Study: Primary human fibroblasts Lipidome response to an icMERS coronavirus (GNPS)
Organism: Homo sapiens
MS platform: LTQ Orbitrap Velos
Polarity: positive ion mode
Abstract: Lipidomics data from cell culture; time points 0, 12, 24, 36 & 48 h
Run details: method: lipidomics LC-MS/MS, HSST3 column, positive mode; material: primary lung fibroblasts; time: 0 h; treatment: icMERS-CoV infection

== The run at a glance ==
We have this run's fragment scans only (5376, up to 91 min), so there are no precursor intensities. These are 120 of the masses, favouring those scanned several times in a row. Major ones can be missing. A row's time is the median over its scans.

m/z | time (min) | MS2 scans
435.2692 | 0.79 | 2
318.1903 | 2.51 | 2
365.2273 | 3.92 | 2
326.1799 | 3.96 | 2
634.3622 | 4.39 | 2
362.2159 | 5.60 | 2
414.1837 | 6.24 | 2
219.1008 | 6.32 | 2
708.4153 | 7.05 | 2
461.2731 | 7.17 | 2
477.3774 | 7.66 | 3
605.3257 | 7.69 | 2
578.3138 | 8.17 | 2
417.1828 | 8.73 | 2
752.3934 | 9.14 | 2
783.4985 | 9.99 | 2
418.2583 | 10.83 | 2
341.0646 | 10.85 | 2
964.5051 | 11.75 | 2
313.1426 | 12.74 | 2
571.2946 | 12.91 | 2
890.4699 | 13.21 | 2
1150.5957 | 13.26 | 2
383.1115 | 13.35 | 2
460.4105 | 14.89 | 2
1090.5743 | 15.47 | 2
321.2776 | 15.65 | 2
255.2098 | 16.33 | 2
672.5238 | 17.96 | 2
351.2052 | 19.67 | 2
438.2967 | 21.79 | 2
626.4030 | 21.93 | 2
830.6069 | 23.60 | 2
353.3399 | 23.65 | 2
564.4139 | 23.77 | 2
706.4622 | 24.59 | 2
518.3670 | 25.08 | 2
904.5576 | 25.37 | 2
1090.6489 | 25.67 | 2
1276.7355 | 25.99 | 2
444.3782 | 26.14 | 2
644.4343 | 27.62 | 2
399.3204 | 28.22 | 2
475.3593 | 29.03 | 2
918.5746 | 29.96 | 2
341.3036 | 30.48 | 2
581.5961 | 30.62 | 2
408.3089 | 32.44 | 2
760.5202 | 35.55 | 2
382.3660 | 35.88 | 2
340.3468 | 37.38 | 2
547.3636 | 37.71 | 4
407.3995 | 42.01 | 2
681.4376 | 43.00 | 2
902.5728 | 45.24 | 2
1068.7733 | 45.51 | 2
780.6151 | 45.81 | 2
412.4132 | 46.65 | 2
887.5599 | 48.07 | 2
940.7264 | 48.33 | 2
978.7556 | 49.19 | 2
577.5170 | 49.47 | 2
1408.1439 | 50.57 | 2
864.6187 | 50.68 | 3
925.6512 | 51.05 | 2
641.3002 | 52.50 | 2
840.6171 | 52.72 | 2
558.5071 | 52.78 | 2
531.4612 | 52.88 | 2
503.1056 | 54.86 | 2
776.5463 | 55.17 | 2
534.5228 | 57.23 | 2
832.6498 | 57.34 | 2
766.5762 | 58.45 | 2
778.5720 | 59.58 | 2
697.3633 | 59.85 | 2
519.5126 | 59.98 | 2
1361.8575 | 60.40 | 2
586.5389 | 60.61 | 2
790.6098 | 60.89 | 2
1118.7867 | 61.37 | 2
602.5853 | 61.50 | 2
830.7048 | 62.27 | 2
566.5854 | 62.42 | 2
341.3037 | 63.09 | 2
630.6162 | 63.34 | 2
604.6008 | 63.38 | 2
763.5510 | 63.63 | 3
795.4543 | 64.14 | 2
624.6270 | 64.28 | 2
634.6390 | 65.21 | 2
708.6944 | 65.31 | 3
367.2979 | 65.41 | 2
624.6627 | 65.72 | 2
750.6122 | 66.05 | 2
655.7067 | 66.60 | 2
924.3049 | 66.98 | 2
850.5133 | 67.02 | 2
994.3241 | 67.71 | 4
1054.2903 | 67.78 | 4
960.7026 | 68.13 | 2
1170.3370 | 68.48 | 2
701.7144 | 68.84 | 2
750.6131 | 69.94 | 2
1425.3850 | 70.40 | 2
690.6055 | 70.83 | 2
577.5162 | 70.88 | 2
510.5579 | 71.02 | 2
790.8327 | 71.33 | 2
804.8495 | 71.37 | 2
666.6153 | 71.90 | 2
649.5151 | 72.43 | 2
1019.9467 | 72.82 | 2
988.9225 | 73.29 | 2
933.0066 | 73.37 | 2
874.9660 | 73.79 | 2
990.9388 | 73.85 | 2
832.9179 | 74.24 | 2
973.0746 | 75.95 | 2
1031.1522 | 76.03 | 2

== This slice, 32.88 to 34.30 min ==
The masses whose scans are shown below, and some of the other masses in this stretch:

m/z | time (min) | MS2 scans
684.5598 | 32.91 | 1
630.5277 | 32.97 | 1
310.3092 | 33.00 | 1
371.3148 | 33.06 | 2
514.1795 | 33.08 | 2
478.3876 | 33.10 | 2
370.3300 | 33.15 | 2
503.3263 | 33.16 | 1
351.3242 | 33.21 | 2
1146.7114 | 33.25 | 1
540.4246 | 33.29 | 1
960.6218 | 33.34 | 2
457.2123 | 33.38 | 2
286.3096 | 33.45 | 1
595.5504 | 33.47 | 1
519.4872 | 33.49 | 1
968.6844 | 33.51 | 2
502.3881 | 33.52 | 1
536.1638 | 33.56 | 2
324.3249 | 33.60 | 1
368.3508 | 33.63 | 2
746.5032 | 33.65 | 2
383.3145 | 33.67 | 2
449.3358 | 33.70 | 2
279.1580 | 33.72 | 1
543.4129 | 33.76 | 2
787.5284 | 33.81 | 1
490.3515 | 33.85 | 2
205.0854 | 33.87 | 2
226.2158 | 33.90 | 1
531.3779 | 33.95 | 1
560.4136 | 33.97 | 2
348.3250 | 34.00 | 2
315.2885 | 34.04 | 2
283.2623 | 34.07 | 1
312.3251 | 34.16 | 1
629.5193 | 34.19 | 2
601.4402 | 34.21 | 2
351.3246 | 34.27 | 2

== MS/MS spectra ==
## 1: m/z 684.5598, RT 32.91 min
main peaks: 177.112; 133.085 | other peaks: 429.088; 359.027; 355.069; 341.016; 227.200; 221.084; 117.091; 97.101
Reads as siloxane background ion. Estimated probability 0.95.

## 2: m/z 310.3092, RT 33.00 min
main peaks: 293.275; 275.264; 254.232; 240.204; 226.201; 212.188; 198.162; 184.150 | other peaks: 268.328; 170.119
Best ion formula, uncertain: C20H40NO+. This scan alone may not settle the call. Much of the strong signal is not assigned to this ion.

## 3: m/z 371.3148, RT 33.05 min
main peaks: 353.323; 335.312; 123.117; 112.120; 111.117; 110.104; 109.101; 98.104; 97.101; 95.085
Likely formula C22H42O4 ([M+H]+, ion C22H43O4+). This scan alone may not settle the call. Estimated probability 0.88.
Structure candidates for C22H42O4 [M+H]+, most likely first:
- Di(2-ethylhexyl) adipate, CCCCC(CC)COC(=O)CCCCC(=O)OCC(CC)CCCC, p=0.12
- 6-hexadecoxy-6-oxohexanoic acid, CCCCCCCCCCCCCCCCOC(=O)CCCCC(=O)O, p=0.08
- 6-(2-hexyldecoxy)-6-oxohexanoic acid, CCCCCCCCC(CCCCCC)COC(=O)CCCCC(=O)O, p=0.03
- something else, p=0.77
Peaks:
- 95.085: C7H11+
- 97.101: C7H13+
- 109.101: C8H13+
- 111.117: C8H15+
- 123.117: C9H15+

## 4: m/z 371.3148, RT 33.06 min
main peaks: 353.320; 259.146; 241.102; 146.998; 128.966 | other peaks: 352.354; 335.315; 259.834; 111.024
Composition C22H43O4+; not identified further. This scan alone may not settle the call. Much of the strong signal is not assigned to this ion.

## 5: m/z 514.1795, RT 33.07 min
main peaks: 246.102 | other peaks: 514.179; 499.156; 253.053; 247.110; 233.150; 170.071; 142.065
Small ions: 170.071 C10H8N3+, 142.065 C10H8N+. No confident formula. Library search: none.

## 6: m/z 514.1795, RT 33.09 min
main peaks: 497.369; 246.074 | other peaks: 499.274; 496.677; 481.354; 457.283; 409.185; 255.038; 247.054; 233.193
Formula candidates: C25H28N3O9+ 0.08. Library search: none.

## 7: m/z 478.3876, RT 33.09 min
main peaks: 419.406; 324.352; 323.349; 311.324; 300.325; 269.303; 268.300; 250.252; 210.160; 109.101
Best ion formula, uncertain: C29H52NO4+.

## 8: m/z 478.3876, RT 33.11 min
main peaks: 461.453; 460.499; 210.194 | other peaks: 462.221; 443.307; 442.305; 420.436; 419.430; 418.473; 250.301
Best ion formula, uncertain: C29H52NO4+. This scan alone may not settle the call. Much of the strong signal is not assigned to this ion.

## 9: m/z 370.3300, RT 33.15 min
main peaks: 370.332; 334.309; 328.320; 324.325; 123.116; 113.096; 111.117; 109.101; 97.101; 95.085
Likely formula C22H43NO3 ([M+H]+, ion C22H44NO3+). Estimated probability 0.95.
Peaks:
- 95.085: C7H11+
- 97.101: C7H13+
- 109.101: C8H13+
- 111.117: C8H15+
- 113.096: C7H13O+
- 123.116: C9H15+
- 324.325: C21H42NO+ (loss of CH2O2)
- 328.320: C20H42NO2+ (loss of C2H2O)
- 334.309: C22H40NO+ (loss of 2 H2O)
- 370.332: C22H44NO3+ precursor

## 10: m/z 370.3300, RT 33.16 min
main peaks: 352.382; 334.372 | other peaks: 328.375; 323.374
Composition C22H44NO3+; not identified further. This scan alone may not settle the call. Much of the strong signal is not assigned to this ion.

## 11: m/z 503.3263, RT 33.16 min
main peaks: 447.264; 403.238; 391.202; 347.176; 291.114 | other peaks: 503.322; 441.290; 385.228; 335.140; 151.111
Likely formula C30H47O4P ([M+H]+, ion C30H48O4P+). Estimated probability 0.94.
Structure candidates for C30H47O4P [M+H]+, most likely first:
- bis(2,4-ditert-butylphenyl) 2-hydroxyethyl phosphite, CC(C)(C)c1ccc(OP(OCCO)Oc2ccc(C(C)(C)C)cc2C(C)(C)C)c(C(C)(C)C)c1, p=0.29
- something else, p=0.71
Peaks:
- 151.111: C10H15O+
- 291.114: C16H20O3P+
- 335.140: C18H24O4P+ (loss of C12H24)
- 347.176: C20H28O3P+ (loss of C10H20O)
- 391.202: C22H32O4P+ (loss of C8H16)
- 403.238: C24H36O3P+ (loss of C6H12O)
- 447.264: C26H40O4P+ (loss of C4H8)
- 503.322: C30H48O4P+ precursor

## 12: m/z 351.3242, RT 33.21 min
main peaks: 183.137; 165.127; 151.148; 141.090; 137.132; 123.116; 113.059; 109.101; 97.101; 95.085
Composition C23H43O2+; not identified further. Estimated probability 0.98.
Peaks:
- 95.085: C7H11+
- 97.101: C7H13+
- 109.101: C8H13+
- 113.059: C6H9O2+
- 123.116: C9H15+
- 137.132: C10H17+
- 141.090: C8H13O2+
- 151.148: C11H19+
- 165.127: C11H17O+ (loss of C12H26O)
- 183.137: C11H19O2+ (loss of C12H24)

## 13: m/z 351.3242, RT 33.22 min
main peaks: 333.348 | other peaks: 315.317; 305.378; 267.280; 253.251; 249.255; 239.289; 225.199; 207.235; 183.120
Composition C23H43O2+; not identified further. This scan alone may not settle the call. Much of the strong signal is not assigned to this ion.

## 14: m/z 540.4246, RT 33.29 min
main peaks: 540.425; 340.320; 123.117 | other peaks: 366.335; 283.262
Likely formula C31H57NO6 ([M+H]+, ion C31H58NO6+). Estimated probability 0.92. Likely class: Fatty Acyls.
Structure candidates for C31H57NO6 [M+H]+, most likely first:
- CCCCCCCCCCCCCCCC(=O)OCCN1C(C)(C)CC(OC(=O)CCC(=O)O)CC1(C)C (in silico), p=0.22
- something else, p=0.78
Peaks:
- 123.117: C9H15+
- 283.262: C18H35O2+
- 340.320: C21H42NO2+
- 366.335: C23H44NO2+ (loss of C8H14O4)
- 540.425: C31H58NO6+ precursor

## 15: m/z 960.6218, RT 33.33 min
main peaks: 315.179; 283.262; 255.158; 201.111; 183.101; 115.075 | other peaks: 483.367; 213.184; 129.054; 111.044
Small ions: 129.054 C6H9O3+, 115.075 C6H11O2+, 111.044 C6H7O2+. No confident formula. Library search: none.

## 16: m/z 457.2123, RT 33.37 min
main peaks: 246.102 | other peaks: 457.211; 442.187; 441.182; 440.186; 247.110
[M+H]+ of C29H24N6; probably Sudan Black B, CC1(C)Nc2cccc3c(N=Nc4ccc(N=Nc5ccccc5)c5ccccc45)ccc(c23)N1 or a near isomer. Estimated probability 0.76.
Structure candidates for C29H24N6 [M+H]+, most likely first:
- Sudan Black B, CC1(C)Nc2cccc3c(N=Nc4ccc(N=Nc5ccccc5)c5ccccc45)ccc(c23)N1, p=0.34
- CC1(C)Nc2cccc3ccc(N=Nc4ccc(N=Nc5ccccc5)c5ccccc45)c(c23)N1, p=0.08
- something else, p=0.58
Peaks:
- 246.102: C16H12N3+
- 247.110: C16H13N3+•
- 440.186: C29H22N5+ (loss of NH3)
- 441.182: C28H21N6+ (loss of CH4)
- 457.211: C29H25N6+ precursor

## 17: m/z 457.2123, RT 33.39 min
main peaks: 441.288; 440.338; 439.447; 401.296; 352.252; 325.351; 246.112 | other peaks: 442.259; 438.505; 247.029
Best ion formula, uncertain: C29H25N6+. This scan alone may not settle the call. Much of the strong signal is not assigned to this ion.

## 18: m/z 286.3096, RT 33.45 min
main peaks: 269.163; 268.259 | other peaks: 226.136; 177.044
Best ion formula, uncertain: C18H40NO+. Much of the strong signal is not assigned to this ion.

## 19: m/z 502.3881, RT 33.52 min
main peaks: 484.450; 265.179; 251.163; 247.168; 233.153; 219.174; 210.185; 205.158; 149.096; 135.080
Formula candidates: C31H52NO4+ 0.80. If C31H52NO4+: fragment formulas: 265.179 C16H25O3+, 251.163 C15H23O3+, 247.168 C16H23O2+, 233.153 C15H21O2+, 219.174 C15H23O+, 210.185 C13H24NO+, 205.158 C14H21O+, 149.096 C10H13O+, 135.080 C9H11O+. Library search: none.

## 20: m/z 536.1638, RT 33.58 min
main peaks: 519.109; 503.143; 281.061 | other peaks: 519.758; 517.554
Reads as siloxane background ion. This scan alone may not settle the call. Estimated probability 0.93.

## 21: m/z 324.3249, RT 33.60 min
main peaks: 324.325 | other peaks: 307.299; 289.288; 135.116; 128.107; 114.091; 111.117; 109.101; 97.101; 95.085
Likely formula C21H41NO ([M+H]+, ion C21H42NO+). Estimated probability 0.94.
Peaks:
- 95.085: C7H11+
- 97.101: C7H13+
- 109.101: C8H13+
- 111.117: C8H15+
- 114.091: C6H12NO+
- 128.107: C7H14NO+ (loss of C14H28)
- 135.116: C10H15+
- 289.288: C21H37+ (loss of H2O + NH3)
- 307.299: C21H39O+ (loss of NH3)
- 324.325: C21H42NO+ precursor

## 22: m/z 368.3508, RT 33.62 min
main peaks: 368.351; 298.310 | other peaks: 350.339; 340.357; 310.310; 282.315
Composition C23H46NO2+; not identified further. Estimated probability 0.99.
Peaks:
- 282.315: C19H40N+ (loss of C4H6O2)
- 298.310: C19H40NO+ (loss of C4H6O)
- 310.310: C20H40NO+ (loss of C3H6O)
- 340.357: C22H46NO+ (loss of CO)
- 350.339: C23H44NO+ (loss of H2O)
- 368.351: C23H46NO2+ precursor

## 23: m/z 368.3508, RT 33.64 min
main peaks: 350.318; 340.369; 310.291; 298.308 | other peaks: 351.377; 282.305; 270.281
Best ion formula, uncertain: C23H46NO2+.

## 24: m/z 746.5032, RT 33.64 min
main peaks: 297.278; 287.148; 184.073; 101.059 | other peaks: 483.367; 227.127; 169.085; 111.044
Small ions: 111.044 C6H7O2+, 101.059 C5H9O2+. No confident formula. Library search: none.

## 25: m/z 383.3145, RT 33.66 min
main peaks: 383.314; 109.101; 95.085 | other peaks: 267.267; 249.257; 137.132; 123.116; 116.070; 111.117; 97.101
Best ion formula, uncertain: C23H43O4+. Estimated probability 0.56.
Peaks:
- 95.085: C7H11+
- 97.101: C7H13+
- 109.101: C8H13+
- 111.117: C8H15+
- 123.116: C9H15+
- 137.132: C10H17+
- 249.257: C18H33+ (loss of C5H10O4)
- 267.267: C18H35O+ (loss of C5H8O3)
- 383.314: C23H43O4+ precursor

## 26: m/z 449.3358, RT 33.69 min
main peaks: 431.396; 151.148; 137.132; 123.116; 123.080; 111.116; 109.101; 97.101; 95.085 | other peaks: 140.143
Formula candidates: C26H45N2O4+ 0.64. If right, neutral C26H44N2O4, [M+H]+. If C26H45N2O4+: assigned ions: 151.148 C11H19+, 140.143 C9H18N+, 137.132 C10H17+, 123.116 C9H15+, 123.080 C8H11O+, 111.116 C8H15+, 109.101 C8H13+, 97.101 C7H13+, 95.085 C7H11+. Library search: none.

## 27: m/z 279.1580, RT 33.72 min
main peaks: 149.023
C16H22O4, seen as [M+H]+. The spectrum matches Dibutyl phthalate, CCCCOC(=O)c1ccccc1C(=O)OCCCC (MSI level 2). A positional isomer or stereoisomer could give the same spectrum.
Peaks:
- 149.023: C8H5O3+ (loss of C8H18O)

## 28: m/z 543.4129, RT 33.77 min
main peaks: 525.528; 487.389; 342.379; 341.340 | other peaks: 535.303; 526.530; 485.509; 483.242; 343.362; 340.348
Best ion formula, uncertain: C33H55N2O4+.

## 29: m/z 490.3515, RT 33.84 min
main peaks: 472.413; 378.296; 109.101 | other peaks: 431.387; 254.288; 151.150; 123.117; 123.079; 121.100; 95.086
Best ion formula, uncertain: C29H48NO5+.

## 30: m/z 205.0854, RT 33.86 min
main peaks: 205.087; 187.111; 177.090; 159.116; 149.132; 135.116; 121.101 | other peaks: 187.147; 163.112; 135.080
Composition C12H13O3+; not identified further.

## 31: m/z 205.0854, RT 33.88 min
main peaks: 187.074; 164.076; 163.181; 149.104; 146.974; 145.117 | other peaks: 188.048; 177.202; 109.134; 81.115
Composition C12H13O3+; not identified further. This scan alone may not settle the call. Much of the strong signal is not assigned to this ion.

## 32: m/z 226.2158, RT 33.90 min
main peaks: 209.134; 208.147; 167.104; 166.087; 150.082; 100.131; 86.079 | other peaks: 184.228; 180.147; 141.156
Best ion formula, uncertain: C14H28NO+. This scan alone may not settle the call. Much of the strong signal is not assigned to this ion.

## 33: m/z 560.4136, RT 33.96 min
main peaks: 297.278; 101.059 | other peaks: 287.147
Formula candidates: C30H58NO8+ 0.84. If C30H58NO8+: assigned product ions: 297.278 C19H37O2+, 287.147 C14H23O6+, 101.059 C5H9O2+. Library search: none.

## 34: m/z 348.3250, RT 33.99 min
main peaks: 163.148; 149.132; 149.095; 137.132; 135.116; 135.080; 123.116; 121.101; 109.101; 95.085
Composition C23H42NO+; not identified further. Estimated probability 1.00.
Peaks:
- 95.085: C7H11+
- 109.101: C8H13+
- 121.101: C9H13+
- 123.116: C9H15+
- 135.080: C9H11O+
- 135.116: C10H15+
- 137.132: C10H17+
- 149.095: C10H13O+ (loss of C13H29N)
- 149.132: C11H17+ (loss of C12H25NO)
- 163.148: C12H19+ (loss of C11H23NO)

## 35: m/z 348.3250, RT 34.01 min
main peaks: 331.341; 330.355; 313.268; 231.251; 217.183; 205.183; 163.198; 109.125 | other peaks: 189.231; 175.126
Composition C23H42NO+; not identified further. This scan alone may not settle the call. Much of the strong signal is not assigned to this ion.

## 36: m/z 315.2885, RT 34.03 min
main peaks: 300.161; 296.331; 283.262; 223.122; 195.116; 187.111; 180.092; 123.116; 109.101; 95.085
Best ion formula, uncertain: C19H39O3+. This scan alone may not settle the call. Estimated probability 0.82.
Peaks:
- 95.085: C7H11+
- 109.101: C8H13+
- 123.116: C9H15+
- 283.262: C18H35O2+ (loss of CH4O)

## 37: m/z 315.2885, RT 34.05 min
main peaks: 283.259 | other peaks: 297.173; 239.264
Composition C19H39O3+; not identified further. This scan alone may not settle the call. Much of the strong signal is not assigned to this ion.

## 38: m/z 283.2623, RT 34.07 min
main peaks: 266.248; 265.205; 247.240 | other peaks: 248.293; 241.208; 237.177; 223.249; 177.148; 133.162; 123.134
Best ion formula, uncertain: C18H35O2+. This scan alone may not settle the call. Much of the strong signal is not assigned to this ion.

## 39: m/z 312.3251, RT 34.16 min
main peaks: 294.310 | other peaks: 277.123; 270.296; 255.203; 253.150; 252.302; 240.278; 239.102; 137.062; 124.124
Best ion formula, uncertain: C20H42NO+.

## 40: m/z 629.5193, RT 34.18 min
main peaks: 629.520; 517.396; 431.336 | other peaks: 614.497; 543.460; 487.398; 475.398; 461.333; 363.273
Reads as inorganic or metal-containing ion. This scan alone may not settle the call. Estimated probability 0.78.

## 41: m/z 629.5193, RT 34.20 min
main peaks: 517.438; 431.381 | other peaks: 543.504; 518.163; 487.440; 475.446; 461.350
Reads as inorganic or metal-containing ion. This scan alone may not settle the call. Estimated probability 0.78.

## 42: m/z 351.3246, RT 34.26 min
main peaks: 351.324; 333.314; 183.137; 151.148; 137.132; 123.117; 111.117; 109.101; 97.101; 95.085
Composition C23H43O2+; not identified further. Estimated probability 0.98.
Peaks:
- 95.085: C7H11+
- 97.101: C7H13+
- 109.101: C8H13+
- 111.117: C8H15+
- 123.117: C9H15+
- 137.132: C10H17+
- 151.148: C11H19+
- 183.137: C11H19O2+ (loss of C12H24)
- 333.314: C23H41O+ (loss of H2O)
- 351.324: C23H43O2+ precursor

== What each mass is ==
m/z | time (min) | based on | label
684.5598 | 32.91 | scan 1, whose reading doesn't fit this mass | unknown
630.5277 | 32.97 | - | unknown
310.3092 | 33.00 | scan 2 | tentatively C20H40NO+ (the spectrum may be mixed)
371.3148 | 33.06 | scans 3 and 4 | probably C22H42O4 [M+H]+
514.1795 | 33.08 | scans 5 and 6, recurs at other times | unknown (perhaps background, or a peak's tail)
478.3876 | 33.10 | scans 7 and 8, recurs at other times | tentatively C29H52NO4+ (perhaps background, or a peak's tail)
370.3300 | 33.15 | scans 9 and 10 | probably C22H43NO3 [M+H]+
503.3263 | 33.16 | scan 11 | probably C30H47O4P [M+H]+
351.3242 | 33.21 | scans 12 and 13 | C23H43O2+
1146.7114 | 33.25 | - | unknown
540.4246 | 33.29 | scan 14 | probably C31H57NO6 [M+H]+
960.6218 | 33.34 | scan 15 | unknown
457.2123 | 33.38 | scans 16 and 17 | likely Sudan Black B or an isomer, C29H24N6 [M+H]+, usually a lab contaminant
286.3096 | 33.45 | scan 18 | tentatively C18H40NO+ (the spectrum may be mixed)
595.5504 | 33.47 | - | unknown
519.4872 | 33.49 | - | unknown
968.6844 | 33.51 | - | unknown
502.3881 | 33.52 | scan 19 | unknown
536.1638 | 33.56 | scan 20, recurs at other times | probably a siloxane background ion (perhaps background, or a peak's tail)
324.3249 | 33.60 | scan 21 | probably C21H41NO [M+H]+
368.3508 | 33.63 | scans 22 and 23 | C23H46NO2+
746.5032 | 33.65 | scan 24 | unknown
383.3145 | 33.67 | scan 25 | tentatively C23H43O4+
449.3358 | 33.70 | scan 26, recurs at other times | unknown (perhaps background, or a peak's tail)
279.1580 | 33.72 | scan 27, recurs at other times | putatively Dibutyl phthalate or an isomer, C16H22O4 [M+H]+, usually a lab contaminant (perhaps background, or a peak's tail)
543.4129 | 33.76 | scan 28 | tentatively C33H55N2O4+
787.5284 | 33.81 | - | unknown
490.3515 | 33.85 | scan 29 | tentatively C29H48NO5+
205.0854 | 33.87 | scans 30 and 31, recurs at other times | probably C12H13O3+ (perhaps background, or a peak's tail)
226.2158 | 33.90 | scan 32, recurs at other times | tentatively C14H28NO+ (the spectrum may be mixed) (perhaps background, or a peak's tail)
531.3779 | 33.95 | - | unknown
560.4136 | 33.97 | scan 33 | unknown
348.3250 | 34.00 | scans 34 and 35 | C23H42NO+
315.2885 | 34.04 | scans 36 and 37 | tentatively C19H39O3+
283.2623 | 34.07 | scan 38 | tentatively C18H35O2+ (the spectrum may be mixed)
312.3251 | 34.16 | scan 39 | tentatively C20H42NO+
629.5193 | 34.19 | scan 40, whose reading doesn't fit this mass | unknown
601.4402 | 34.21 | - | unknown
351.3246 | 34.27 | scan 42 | C23H43O2+